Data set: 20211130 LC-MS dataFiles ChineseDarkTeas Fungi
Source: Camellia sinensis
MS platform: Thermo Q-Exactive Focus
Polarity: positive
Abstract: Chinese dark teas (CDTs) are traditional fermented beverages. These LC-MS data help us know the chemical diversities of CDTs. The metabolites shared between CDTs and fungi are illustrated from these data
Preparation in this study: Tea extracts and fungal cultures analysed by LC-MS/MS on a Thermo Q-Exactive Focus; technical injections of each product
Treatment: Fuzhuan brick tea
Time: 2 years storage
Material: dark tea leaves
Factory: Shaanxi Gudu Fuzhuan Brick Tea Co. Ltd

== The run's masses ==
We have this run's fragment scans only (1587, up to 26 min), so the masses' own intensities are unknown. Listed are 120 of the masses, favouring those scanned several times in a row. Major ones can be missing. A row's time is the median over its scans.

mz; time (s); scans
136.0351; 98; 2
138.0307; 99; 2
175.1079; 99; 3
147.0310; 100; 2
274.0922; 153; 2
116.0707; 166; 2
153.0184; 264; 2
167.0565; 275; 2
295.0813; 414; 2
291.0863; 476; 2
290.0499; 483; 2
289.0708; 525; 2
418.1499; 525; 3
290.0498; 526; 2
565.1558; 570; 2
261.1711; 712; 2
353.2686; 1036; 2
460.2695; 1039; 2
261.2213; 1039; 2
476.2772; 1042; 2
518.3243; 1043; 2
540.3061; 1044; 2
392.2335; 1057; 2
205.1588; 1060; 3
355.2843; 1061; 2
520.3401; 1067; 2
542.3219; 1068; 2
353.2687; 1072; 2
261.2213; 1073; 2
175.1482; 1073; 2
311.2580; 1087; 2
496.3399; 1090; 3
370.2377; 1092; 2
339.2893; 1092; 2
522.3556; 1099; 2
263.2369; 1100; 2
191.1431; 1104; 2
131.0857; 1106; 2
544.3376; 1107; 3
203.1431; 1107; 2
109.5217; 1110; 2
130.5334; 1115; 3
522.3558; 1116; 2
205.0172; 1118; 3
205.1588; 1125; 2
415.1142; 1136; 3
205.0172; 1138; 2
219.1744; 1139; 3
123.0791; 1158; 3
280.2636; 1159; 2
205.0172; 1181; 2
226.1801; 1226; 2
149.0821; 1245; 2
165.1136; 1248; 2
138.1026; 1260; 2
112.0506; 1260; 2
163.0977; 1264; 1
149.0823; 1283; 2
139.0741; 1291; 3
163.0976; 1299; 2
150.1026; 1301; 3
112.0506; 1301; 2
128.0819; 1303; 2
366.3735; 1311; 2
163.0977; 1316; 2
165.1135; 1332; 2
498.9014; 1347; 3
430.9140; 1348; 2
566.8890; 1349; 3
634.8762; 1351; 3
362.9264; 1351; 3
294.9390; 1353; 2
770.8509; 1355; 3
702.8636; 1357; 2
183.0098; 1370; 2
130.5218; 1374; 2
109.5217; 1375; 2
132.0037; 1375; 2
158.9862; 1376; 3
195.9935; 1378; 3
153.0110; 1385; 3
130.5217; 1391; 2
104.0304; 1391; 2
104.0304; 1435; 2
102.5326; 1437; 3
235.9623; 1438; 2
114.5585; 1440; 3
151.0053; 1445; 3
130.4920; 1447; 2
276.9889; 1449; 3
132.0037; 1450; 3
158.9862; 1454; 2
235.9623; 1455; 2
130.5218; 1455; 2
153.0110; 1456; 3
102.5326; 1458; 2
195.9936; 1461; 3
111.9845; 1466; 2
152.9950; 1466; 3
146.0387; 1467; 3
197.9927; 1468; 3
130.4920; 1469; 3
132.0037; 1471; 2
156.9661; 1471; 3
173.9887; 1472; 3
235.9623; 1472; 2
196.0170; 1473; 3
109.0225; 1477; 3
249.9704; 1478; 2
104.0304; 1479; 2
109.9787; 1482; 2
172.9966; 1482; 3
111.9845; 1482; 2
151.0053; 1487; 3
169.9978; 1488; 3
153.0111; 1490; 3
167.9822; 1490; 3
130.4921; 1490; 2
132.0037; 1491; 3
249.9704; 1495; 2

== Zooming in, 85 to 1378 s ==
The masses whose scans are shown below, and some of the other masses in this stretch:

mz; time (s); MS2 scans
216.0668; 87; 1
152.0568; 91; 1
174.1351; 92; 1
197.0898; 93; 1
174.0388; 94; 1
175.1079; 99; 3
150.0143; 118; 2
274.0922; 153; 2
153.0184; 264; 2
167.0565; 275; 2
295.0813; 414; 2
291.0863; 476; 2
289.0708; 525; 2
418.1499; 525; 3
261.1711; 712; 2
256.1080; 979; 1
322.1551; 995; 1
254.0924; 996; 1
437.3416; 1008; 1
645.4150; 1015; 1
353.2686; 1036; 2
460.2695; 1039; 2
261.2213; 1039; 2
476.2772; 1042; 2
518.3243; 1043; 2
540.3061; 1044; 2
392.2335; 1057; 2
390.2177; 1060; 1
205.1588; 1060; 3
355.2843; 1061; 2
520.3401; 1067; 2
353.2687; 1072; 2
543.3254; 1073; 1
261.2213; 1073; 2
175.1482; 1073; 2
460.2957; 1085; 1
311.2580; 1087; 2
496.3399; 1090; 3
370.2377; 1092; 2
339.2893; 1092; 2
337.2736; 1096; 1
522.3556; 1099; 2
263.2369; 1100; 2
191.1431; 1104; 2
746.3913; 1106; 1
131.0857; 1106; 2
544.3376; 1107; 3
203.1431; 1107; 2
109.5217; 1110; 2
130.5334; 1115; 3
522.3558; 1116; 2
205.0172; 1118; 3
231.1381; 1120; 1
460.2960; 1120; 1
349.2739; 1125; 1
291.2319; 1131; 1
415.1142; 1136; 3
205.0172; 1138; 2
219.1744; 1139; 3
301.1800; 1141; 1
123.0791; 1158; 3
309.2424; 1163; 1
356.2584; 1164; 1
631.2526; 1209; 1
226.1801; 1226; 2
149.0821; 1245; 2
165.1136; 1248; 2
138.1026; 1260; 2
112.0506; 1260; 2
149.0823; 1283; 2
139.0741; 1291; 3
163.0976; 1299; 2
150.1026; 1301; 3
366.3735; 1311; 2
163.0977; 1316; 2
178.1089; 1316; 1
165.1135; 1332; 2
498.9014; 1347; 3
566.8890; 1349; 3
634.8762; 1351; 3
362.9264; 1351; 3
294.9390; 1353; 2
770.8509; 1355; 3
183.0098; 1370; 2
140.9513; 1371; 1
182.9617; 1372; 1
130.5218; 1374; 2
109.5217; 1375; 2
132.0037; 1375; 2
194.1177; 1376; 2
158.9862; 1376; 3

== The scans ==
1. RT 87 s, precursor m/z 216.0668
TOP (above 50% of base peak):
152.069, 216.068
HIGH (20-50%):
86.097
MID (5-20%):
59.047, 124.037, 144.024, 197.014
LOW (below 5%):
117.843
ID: C7H15NNaO3S+; most likely C7H15NO3S as [M+Na]+. No structure assigned. Confidence 0.91. Class: Carboxylic acids and derivatives. Another ion of the same compound would help confirm this.
Annotated peaks: 86.097: C5H12N+; 124.037: C4H7NNaO2+ (loss of C3H8OS); 152.069: C6H11NNaO2+ (loss of CH4OS); 216.068: precursor

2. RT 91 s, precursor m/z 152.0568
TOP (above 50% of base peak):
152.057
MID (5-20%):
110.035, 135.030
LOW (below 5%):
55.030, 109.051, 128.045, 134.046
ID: C5H5N5O, seen as [M+H]+. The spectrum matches guanine, Nc1nc(=O)c2[nH]cnc2[nH]1 (MSI level 2).
Annotated peaks: 109.051: C4H5N4+ (loss of HNCO); 110.035: C4H4N3O+ (loss of CH2N2); 134.046: C5H4N5+ (loss of H2O); 135.030: C5H3N4O+ (loss of NH3); 152.057: precursor

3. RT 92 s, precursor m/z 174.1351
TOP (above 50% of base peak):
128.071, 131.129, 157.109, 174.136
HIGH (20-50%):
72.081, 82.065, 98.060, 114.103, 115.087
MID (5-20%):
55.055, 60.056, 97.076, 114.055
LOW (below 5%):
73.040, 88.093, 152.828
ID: C6H16N5O+; most likely C6H15N5O as [M+H]+. No structure assigned. Confidence 0.99.
Annotated peaks: 72.081: C4H10N+; 73.040: C2H5N2O+; 97.076: C5H9N2+ (loss of CH7N3O); 114.103: C5H12N3+ (loss of CH4N2O); 115.087: C5H11N2O+ (loss of CH5N3); 131.129: C5H15N4+ (loss of HNCO); 157.109: C6H13N4O+ (loss of NH3); 174.136: precursor
Ranked candidates for C6H15N5O [M+H]+: 4-(diaminomethylideneamino)butylurea, N=C(N)NCCCCNC(N)=O (in silico) 0.20; not listed 0.80

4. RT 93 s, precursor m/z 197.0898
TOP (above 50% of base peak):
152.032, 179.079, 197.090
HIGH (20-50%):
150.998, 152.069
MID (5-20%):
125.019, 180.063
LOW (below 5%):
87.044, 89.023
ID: Tentatively Theanine, CCNC(=O)CCC(N)C(=O)O or a related isomer (C7H14N2O3, [M+Na]+). Confidence 0.51. Class: Carboxylic acids and derivatives.
Annotated peaks: 87.044: C4H7O2+; 89.023: C3H5O3+; 152.032: C5H7NNaO3+ (loss of C2H7N); 152.069: C6H11NNaO2+ (loss of CH3NO); 179.079: C7H12N2NaO2+ (loss of H2O); 180.063: C7H11NNaO3+ (loss of NH3); 197.090: precursor
Ranked candidates for C7H14N2O3 [M+Na]+: Theanine, CCNC(=O)CCC(N)C(=O)O 0.50; N-Alpha-Acetyl-Ornithine, CC(=O)NC(CCCN)C(=O)O 0.04; not listed 0.46

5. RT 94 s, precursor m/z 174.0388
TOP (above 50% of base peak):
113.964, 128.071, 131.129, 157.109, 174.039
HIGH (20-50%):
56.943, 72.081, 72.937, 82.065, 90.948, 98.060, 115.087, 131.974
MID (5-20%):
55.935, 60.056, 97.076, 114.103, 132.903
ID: Comes out with scan 2, and together they fit one molecule, C5H5N5O, as [M+H]+ there and [M+Na]+ here. The ion is then C5H5N5NaO+.

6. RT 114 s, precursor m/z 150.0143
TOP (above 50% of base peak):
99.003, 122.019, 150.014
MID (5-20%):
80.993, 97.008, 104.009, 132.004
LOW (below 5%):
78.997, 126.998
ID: Precursor loses H2O to 132.004, CO to 122.019.

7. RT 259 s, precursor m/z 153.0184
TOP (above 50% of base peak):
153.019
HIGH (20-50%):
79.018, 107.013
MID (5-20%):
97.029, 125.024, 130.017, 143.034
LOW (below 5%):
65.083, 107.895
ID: Composition C7H5O4+; not identified further. Confidence 1.00. Class: Benzene and substituted derivatives.
Annotated peaks: 79.018: C5H3O+ (loss of C2H2O3); 97.029: C5H5O2+ (loss of C2O2); 125.024: C6H5O3+ (loss of CO); 153.019: precursor

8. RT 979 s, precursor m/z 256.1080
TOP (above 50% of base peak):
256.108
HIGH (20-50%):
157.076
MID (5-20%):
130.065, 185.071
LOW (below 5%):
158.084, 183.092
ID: Composition C14H14N3O2+; not identified further. Confidence 1.00.
Annotated peaks: 130.065: C9H8N+; 157.076: C10H9N2+ (loss of C4H5NO2); 158.084: C10H10N2+•; 183.092: C12H11N2+ (loss of C2H3NO2); 185.071: C11H9N2O+ (loss of C3H5NO); 256.108: precursor

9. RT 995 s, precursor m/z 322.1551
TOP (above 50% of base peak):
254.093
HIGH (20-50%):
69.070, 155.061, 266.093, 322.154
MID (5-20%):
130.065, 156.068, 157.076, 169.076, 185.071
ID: [M+H]+ of C19H19N3O2; best candidate, uncertain: C=CC(C)(C)c1[nH]c2ccccc2c1C=c1nc(O)c(=C)[nH]c1=O. Confidence 0.68. Class: Indoles and derivatives.
Annotated peaks: 69.070: C5H9+; 130.065: C9H8N+; 155.061: C10H7N2+; 157.076: C10H9N2+; 169.076: C11H9N2+; 185.071: C11H9N2O+; 254.093: C14H12N3O2+ (loss of C5H8); 266.093: C15H12N3O2+ (loss of C4H8); 322.154: precursor
Ranked candidates for C19H19N3O2 [M+H]+: C=CC(C)(C)c1[nH]c2ccccc2c1C=c1nc(O)c(=C)[nH]c1=O 0.68; not listed 0.32

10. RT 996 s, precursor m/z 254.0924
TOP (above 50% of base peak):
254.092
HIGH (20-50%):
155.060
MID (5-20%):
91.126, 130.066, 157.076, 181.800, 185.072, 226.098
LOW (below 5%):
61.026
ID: C14H12N3O2+; most likely C14H11N3O2 as [M+H]+. No structure assigned. Confidence 0.88.
Annotated peaks: 130.066: C9H8N+; 155.060: C10H7N2+ (loss of C4H5NO2); 157.076: C10H9N2+ (loss of C4H3NO2); 185.072: C11H9N2O+ (loss of C3H3NO); 226.098: C13H12N3O+ (loss of CO); 254.092: precursor
Ranked candidates for C14H11N3O2 [M+H]+: Cc1nc(O)c(C=C2C=Nc3ccccc32)[nH]c1=O (in silico) 0.23; not listed 0.77

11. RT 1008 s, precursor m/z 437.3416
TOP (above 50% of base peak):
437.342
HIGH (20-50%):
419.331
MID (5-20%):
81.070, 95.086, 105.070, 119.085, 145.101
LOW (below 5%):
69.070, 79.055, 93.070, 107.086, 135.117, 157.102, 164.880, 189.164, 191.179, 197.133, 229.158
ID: Composition C30H45O2+; not identified further. Confidence 1.00.
Annotated peaks: 69.070: C5H9+; 79.055: C6H7+; 81.070: C6H9+; 93.070: C7H9+; 95.086: C7H11+; 105.070: C8H9+; 107.086: C8H11+; 119.085: C9H11+; 135.117: C10H15+; 145.101: C11H13+; 157.102: C12H13+; 189.164: C14H21+; 191.179: C14H23+; 197.133: C15H17+; 419.331: C30H43O+ (loss of H2O); 437.342: precursor

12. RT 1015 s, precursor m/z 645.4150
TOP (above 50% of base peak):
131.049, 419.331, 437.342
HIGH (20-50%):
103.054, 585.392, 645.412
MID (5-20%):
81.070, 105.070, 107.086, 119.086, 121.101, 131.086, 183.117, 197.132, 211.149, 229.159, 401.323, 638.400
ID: Composition C41H57O6+; not identified further. Confidence 0.98.
Annotated peaks: 81.070: C6H9+; 103.054: C8H7+; 105.070: C8H9+; 107.086: C8H11+; 119.086: C9H11+; 121.101: C9H13+; 131.049: C9H7O+; 131.086: C10H11+; 183.117: C14H15+; 197.132: C15H17+; 211.149: C16H19+; 229.159: C16H21O+; 419.331: C30H43O+; 437.342: C30H45O2+; 645.412: precursor

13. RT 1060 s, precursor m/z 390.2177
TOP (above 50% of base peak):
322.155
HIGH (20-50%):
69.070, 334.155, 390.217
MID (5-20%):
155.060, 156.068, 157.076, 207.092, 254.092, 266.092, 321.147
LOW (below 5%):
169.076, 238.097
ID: C24H28N3O2+; most likely C24H27N3O2 as [M+H]+. No structure assigned. Confidence 0.98.
Annotated peaks: 69.070: C5H9+; 155.060: C10H7N2+; 157.076: C10H9N2+; 207.092: C14H11N2+; 254.092: C14H12N3O2+; 266.092: C15H12N3O2+; 322.155: C19H20N3O2+ (loss of C5H8); 334.155: C20H20N3O2+ (loss of C4H8); 390.217: precursor
Ranked candidates for C24H27N3O2 [M+H]+: C=CC(C)(C)c1[nH]c2c(CC=C(C)C)cccc2c1C=c1nc(O)c(=C)[nH]c1=O 0.11; C=CC(C)(C)c1[nH]c2ccc(CC=C(C)C)cc2c1C=c1nc(O)c(=C)[nH]c1=O 0.05; not listed 0.84

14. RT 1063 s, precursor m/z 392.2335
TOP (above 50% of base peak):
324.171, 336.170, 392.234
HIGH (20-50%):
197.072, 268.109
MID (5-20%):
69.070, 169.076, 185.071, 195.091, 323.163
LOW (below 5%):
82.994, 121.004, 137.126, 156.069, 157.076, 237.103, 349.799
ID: Level 3: related to the [M+H]+ ion of neoechinulin A, C=CC(C)(C)c1[nH]c2ccccc2c1C=C1NC(=O)C(C)NC1=O, with +C5H8 (+68.0626 Da). Formula C24H29N3O2, [M+H]+. The link is tentative.
Annotated peaks: 69.070: C5H9+; 157.076: C10H9N2+; 169.076: C11H9N2+; 185.071: C11H9N2O+; 195.091: C13H11N2+; 197.072: C12H9N2O+; 268.109: C15H14N3O2+; 323.163: C19H21N3O2+•; 324.171: C19H22N3O2+ (loss of C5H8); 336.170: C20H22N3O2+ (loss of C4H8); 392.234: precursor

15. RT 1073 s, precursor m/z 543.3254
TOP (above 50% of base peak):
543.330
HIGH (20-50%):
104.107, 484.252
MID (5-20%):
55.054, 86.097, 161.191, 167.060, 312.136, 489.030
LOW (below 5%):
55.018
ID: Likely the lipid LPC 18:2 (C26H50NO7P, [M+Na]+). The selected precursor is its M+1 isotope peak. Confidence 0.73.

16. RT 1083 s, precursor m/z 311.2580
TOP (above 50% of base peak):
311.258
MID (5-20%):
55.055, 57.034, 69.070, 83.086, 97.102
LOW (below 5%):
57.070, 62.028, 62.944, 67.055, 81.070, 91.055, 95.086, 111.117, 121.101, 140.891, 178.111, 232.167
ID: Composition C19H35O3+; not identified further. Confidence 1.00.
Annotated peaks: 55.055: C4H7+; 57.034: C3H5O+; 57.070: C4H9+; 67.055: C5H7+; 69.070: C5H9+; 81.070: C6H9+; 83.086: C6H11+; 91.055: C7H7+; 95.086: C7H11+; 97.102: C7H13+; 111.117: C8H15+; 121.101: C9H13+; 311.258: precursor

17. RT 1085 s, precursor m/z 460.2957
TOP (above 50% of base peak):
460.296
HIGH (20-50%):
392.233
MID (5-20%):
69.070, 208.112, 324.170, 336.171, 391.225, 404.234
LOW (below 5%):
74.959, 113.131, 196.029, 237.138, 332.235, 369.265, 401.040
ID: C29H38N3O2+; most likely C29H37N3O2 as [M+H]+. No structure assigned. Confidence 0.96.
Annotated peaks: 69.070: C5H9+; 208.112: C15H14N+; 336.171: C20H22N3O2+; 392.233: C24H30N3O2+ (loss of C5H8); 404.234: C25H30N3O2+ (loss of C4H8); 460.296: precursor
Ranked candidates for C29H37N3O2 [M+H]+: C=CC(C)(C)c1[nH]c2c(C=CC(=C)C)cc(CC=C(C)C)cc2c1CC1N=C(O)C(C)N=C1O (in silico) 0.07; C=CC(C)(C)c1[nH]c2c(C=CC(=C)C)c(CC=C(C)C)ccc2c1CC1NC(=O)C(C)NC1=O (in silico) 0.05; C=CC(C)(C)c1[nH]c2ccc(C=CC(=C)C)c(CC=C(C)C)c2c1CC1NC(=O)C(C)NC1=O (in silico) 0.03; not listed 0.85

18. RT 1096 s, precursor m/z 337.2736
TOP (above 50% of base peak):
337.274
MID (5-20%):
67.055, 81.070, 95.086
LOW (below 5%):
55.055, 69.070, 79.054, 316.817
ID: Composition C21H37O3+; not identified further. Confidence 1.00.
Annotated peaks: 55.055: C4H7+; 67.055: C5H7+; 69.070: C5H9+; 79.054: C6H7+; 81.070: C6H9+; 95.086: C7H11+; 337.274: precursor

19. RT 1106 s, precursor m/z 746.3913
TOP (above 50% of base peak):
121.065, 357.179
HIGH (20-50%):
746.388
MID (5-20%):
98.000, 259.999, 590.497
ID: Best ion formula, uncertain: C44H52N5O6+. Confidence 0.64.
Annotated peaks: 121.065: C8H9O+; 357.179: C18H23N5O3+•; 746.388: precursor
Ranked candidates for C44H51N5O6 [M+H]+: COc1ccc(CNC(C(=O)NC2c3ccccc3CC2O)C(O)C(Cc2ccccc2)NC(=O)C(NC(=O)N2C=Cc3ccccc3C2)C(C)(C)C)cc1 0.12; not listed 0.88

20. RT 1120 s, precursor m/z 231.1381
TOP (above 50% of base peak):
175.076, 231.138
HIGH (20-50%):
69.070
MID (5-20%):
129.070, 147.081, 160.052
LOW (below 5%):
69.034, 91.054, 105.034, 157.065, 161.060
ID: C15H19O2+; most likely C15H18O2 as [M+H]+. No structure assigned. Confidence 0.79.
Annotated peaks: 69.034: C4H5O+; 69.070: C5H9+; 129.070: C10H9+; 147.081: C10H11O+ (loss of C5H8O); 175.076: C11H11O2+ (loss of C4H8); 231.138: precursor

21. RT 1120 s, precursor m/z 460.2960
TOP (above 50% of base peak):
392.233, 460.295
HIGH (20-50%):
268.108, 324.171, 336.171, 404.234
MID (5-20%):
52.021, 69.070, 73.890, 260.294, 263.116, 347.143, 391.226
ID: C29H38N3O2+; most likely C29H37N3O2 as [M+H]+. No structure assigned. Confidence 0.97.
Annotated peaks: 69.070: C5H9+; 268.108: C15H14N3O2+; 324.171: C19H22N3O2+; 336.171: C20H22N3O2+; 391.226: C24H29N3O2+•; 404.234: C25H30N3O2+ (loss of C4H8); 460.295: precursor
Ranked candidates for C29H37N3O2 [M+H]+: Dehydroechinulin, C=CC(C)(C)c1[nH]c2c(CC=C(C)C)cc(CC=C(C)C)cc2c1C=C1NC(=O)C(C)NC1=O 0.08; Cristatin A, C=CC(C)(C)c1[nH]c2c(CC=C(C)C)c(CC=C(C)C)ccc2c1C=C1NC(=O)C(C)NC1=O 0.07; Dehydrovariecolorin L, C=CC(C)(C)c1[nH]c2ccc(CC=C(C)C)c(CC=C(C)C)c2c1C=C1NC(=O)C(C)NC1=O 0.05; not listed 0.80

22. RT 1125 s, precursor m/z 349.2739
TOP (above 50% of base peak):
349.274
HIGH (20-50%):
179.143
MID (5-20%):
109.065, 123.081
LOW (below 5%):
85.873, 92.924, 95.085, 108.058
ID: Composition C22H37O3+; not identified further. Confidence 1.00.
Annotated peaks: 95.085: C7H11+; 108.058: C7H8O+•; 109.065: C7H9O+; 123.081: C8H11O+; 179.143: C12H19O+; 349.274: precursor

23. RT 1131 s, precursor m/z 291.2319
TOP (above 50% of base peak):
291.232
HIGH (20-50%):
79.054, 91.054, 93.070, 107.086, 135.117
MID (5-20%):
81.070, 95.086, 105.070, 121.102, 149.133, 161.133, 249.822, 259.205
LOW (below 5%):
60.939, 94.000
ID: Composition C19H31O2+; not identified further. Confidence 1.00. Class: Fatty Acyls.
Annotated peaks: 79.054: C6H7+; 81.070: C6H9+; 91.054: C7H7+; 93.070: C7H9+; 95.086: C7H11+; 105.070: C8H9+; 107.086: C8H11+; 121.102: C9H13+; 135.117: C10H15+; 149.133: C11H17+; 161.133: C12H17+; 259.205: C18H27O+ (loss of CH4O); 291.232: precursor

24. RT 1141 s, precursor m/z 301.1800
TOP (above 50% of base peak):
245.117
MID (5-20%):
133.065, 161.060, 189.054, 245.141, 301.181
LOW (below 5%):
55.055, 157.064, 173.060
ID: Level 2: C19H24O3 | [M+H]+ | CCCC=CC=Cc1c(O)cc(C=CC(C)C)c(O)c1C=O.
Annotated peaks: 55.055: C4H7+; 133.065: C9H9O+; 157.064: C11H9O+; 161.060: C10H9O2+; 173.060: C11H9O2+; 189.054: C11H9O3+; 245.117: C15H17O3+ (loss of C4H8); 301.181: precursor

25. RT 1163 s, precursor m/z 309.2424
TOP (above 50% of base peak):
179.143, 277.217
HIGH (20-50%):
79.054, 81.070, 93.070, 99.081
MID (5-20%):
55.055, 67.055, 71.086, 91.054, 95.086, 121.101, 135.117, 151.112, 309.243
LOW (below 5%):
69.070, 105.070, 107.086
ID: Composition C19H33O3+; not identified further. Confidence 1.00.
Annotated peaks: 55.055: C4H7+; 67.055: C5H7+; 69.070: C5H9+; 71.086: C5H11+; 79.054: C6H7+; 81.070: C6H9+; 91.054: C7H7+; 93.070: C7H9+; 95.086: C7H11+; 99.081: C6H11O+; 105.070: C8H9+; 107.086: C8H11+; 121.101: C9H13+; 135.117: C10H15+; 151.112: C10H15O+; 179.143: C12H19O+; 277.217: C18H29O2+ (loss of CH4O); 309.243: precursor

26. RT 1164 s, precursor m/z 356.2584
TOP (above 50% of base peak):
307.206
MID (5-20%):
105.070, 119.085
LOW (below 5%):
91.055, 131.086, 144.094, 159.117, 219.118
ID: C23H34NO2+; most likely C23H30O2 as [M+NH4]+. No structure assigned. Confidence 0.94.
Annotated peaks: 105.070: C8H9+; 119.085: C9H11+; 131.086: C10H11+; 159.117: C12H15+; 307.206: C22H27O+

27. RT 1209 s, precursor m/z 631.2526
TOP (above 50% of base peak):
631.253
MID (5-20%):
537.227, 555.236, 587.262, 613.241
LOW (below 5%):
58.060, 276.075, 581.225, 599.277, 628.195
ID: Level 4: C29H35FN6O9 | [M+H]+.
Annotated peaks: 537.227: C27H30FN6O5+ (loss of C2H6O4); 581.225: C29H33N4O9+ (loss of H3FN2); 587.262: C28H36FN6O7+ (loss of CO2); 613.241: C29H34FN6O8+ (loss of H2O); 631.253: precursor

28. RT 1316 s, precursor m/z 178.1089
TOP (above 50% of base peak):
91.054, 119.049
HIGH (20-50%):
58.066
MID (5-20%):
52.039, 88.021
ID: Composition C8H12N5+; not identified further. Confidence 0.94.
Annotated peaks: 58.066: C3H8N+

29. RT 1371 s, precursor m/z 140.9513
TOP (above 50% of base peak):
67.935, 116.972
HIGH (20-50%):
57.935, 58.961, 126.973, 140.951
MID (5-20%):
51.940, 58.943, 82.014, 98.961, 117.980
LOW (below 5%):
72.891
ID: Reads as inorganic or metal-containing ion. Confidence 0.80.

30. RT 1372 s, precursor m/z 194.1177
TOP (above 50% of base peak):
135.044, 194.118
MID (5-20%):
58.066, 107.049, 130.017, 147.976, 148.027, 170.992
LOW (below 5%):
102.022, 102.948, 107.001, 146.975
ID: C11H16NO2+; most likely C11H15NO2 as [M+H]+. No structure assigned. A better scan would help confirm this. Confidence 0.89.
Annotated peaks: 58.066: C3H8N+; 107.049: C7H7O+ (loss of C4H9NO); 135.044: C8H7O2+ (loss of C3H9N); 194.118: precursor

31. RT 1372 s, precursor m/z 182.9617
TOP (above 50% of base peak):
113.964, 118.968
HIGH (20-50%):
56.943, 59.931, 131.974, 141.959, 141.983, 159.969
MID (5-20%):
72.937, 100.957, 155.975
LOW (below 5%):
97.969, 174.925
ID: Reads as inorganic or metal-containing ion. Confidence 0.80.

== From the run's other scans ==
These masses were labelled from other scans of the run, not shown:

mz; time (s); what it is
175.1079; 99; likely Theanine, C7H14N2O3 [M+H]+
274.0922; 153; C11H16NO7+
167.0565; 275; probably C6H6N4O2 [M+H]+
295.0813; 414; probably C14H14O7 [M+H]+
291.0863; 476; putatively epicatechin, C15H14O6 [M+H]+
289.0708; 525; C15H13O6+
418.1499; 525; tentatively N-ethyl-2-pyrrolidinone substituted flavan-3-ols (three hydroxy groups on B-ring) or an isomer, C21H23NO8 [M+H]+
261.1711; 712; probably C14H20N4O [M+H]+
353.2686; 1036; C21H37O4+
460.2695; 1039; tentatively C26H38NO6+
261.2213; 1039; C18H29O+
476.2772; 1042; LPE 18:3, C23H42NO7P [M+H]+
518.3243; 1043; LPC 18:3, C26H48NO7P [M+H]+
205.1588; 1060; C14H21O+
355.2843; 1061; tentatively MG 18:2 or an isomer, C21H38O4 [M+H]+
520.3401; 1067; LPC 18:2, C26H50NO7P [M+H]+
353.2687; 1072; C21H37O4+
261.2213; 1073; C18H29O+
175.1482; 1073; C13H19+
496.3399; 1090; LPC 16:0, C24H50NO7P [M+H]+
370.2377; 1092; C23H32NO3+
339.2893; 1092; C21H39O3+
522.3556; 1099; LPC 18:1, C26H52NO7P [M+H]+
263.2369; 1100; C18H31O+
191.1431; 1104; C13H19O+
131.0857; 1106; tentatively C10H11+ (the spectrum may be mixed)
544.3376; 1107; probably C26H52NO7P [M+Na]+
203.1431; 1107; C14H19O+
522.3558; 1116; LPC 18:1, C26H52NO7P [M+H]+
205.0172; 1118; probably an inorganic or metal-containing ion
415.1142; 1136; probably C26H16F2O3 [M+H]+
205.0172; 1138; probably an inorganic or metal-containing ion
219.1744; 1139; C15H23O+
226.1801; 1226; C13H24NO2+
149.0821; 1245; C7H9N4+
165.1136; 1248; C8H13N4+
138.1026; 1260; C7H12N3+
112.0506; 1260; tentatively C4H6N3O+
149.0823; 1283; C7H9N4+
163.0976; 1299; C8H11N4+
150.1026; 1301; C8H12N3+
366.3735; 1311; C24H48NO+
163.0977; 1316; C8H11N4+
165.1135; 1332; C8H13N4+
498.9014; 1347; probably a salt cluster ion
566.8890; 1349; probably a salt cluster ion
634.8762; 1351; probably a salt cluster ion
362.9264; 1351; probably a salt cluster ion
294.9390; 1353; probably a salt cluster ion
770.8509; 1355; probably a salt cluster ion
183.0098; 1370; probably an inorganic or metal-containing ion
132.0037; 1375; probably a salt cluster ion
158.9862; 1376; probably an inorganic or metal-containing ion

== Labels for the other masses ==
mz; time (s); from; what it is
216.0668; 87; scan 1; probably C7H15NO3S [M+Na]+
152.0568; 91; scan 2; putatively guanine, C5H5N5O [M+H]+
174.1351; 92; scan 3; probably C6H15N5O [M+H]+
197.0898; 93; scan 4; tentatively Theanine or an isomer, C7H14N2O3 [M+Na]+
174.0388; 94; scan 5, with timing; probably [M+Na]+ of the molecule that gives 152.0568 (putatively guanine)
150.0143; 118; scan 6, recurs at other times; unassigned (perhaps background, or a peak's tail)
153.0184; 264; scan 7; C7H5O4+
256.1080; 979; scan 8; C14H14N3O2+
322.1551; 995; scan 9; tentatively C=CC(C)(C)c1[nH]c2ccccc2c1C=c1nc(O)c(=C)[nH]c1=O, C19H19N3O2 [M+H]+
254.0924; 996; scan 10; probably C14H11N3O2 [M+H]+
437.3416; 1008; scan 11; C30H45O2+
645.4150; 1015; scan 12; C41H57O6+
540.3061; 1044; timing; probably [M+Na]+ of the molecule that gives 518.3243 (LPC 18:3)
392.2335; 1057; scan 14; probably C24H29N3O2 [M+H]+
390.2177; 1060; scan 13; probably C24H27N3O2 [M+H]+
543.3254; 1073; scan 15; perhaps an isotope peak of C26H50NNaO7P+
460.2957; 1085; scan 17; probably C29H37N3O2 [M+H]+
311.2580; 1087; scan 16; C19H35O3+
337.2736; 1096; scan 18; C21H37O3+
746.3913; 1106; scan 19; tentatively C44H52N5O6+
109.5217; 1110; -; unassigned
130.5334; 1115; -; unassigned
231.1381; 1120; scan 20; probably C15H18O2 [M+H]+
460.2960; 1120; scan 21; probably C29H37N3O2 [M+H]+
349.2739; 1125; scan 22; C22H37O3+
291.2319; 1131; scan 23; C19H31O2+
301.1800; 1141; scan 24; putatively CCCC=CC=Cc1c(O)cc(C=CC(C)C)c(O)c1C=O, C19H24O3 [M+H]+
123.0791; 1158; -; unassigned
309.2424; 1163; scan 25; C19H33O3+
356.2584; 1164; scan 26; probably C23H30O2 [M+NH4]+
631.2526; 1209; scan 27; probably C29H35FN6O9 [M+H]+
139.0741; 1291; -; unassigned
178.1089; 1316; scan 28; C8H12N5+
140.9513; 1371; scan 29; probably an inorganic or metal-containing ion
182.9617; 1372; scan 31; probably an inorganic or metal-containing ion
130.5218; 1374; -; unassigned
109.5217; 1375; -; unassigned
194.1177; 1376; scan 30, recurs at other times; probably C11H15NO2 [M+H]+ (perhaps background, or a peak's tail)

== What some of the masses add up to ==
- At 91 s, 2 masses probably come from one molecule, putatively guanine (C5H5N5O): 152.0568 [M+H]+ and 174.0388 [M+Na]+.
- At 1043 s, 2 masses probably come from one molecule, LPC 18:3 (C26H48NO7P): 518.3243 [M+H]+ and 540.3061 [M+Na]+.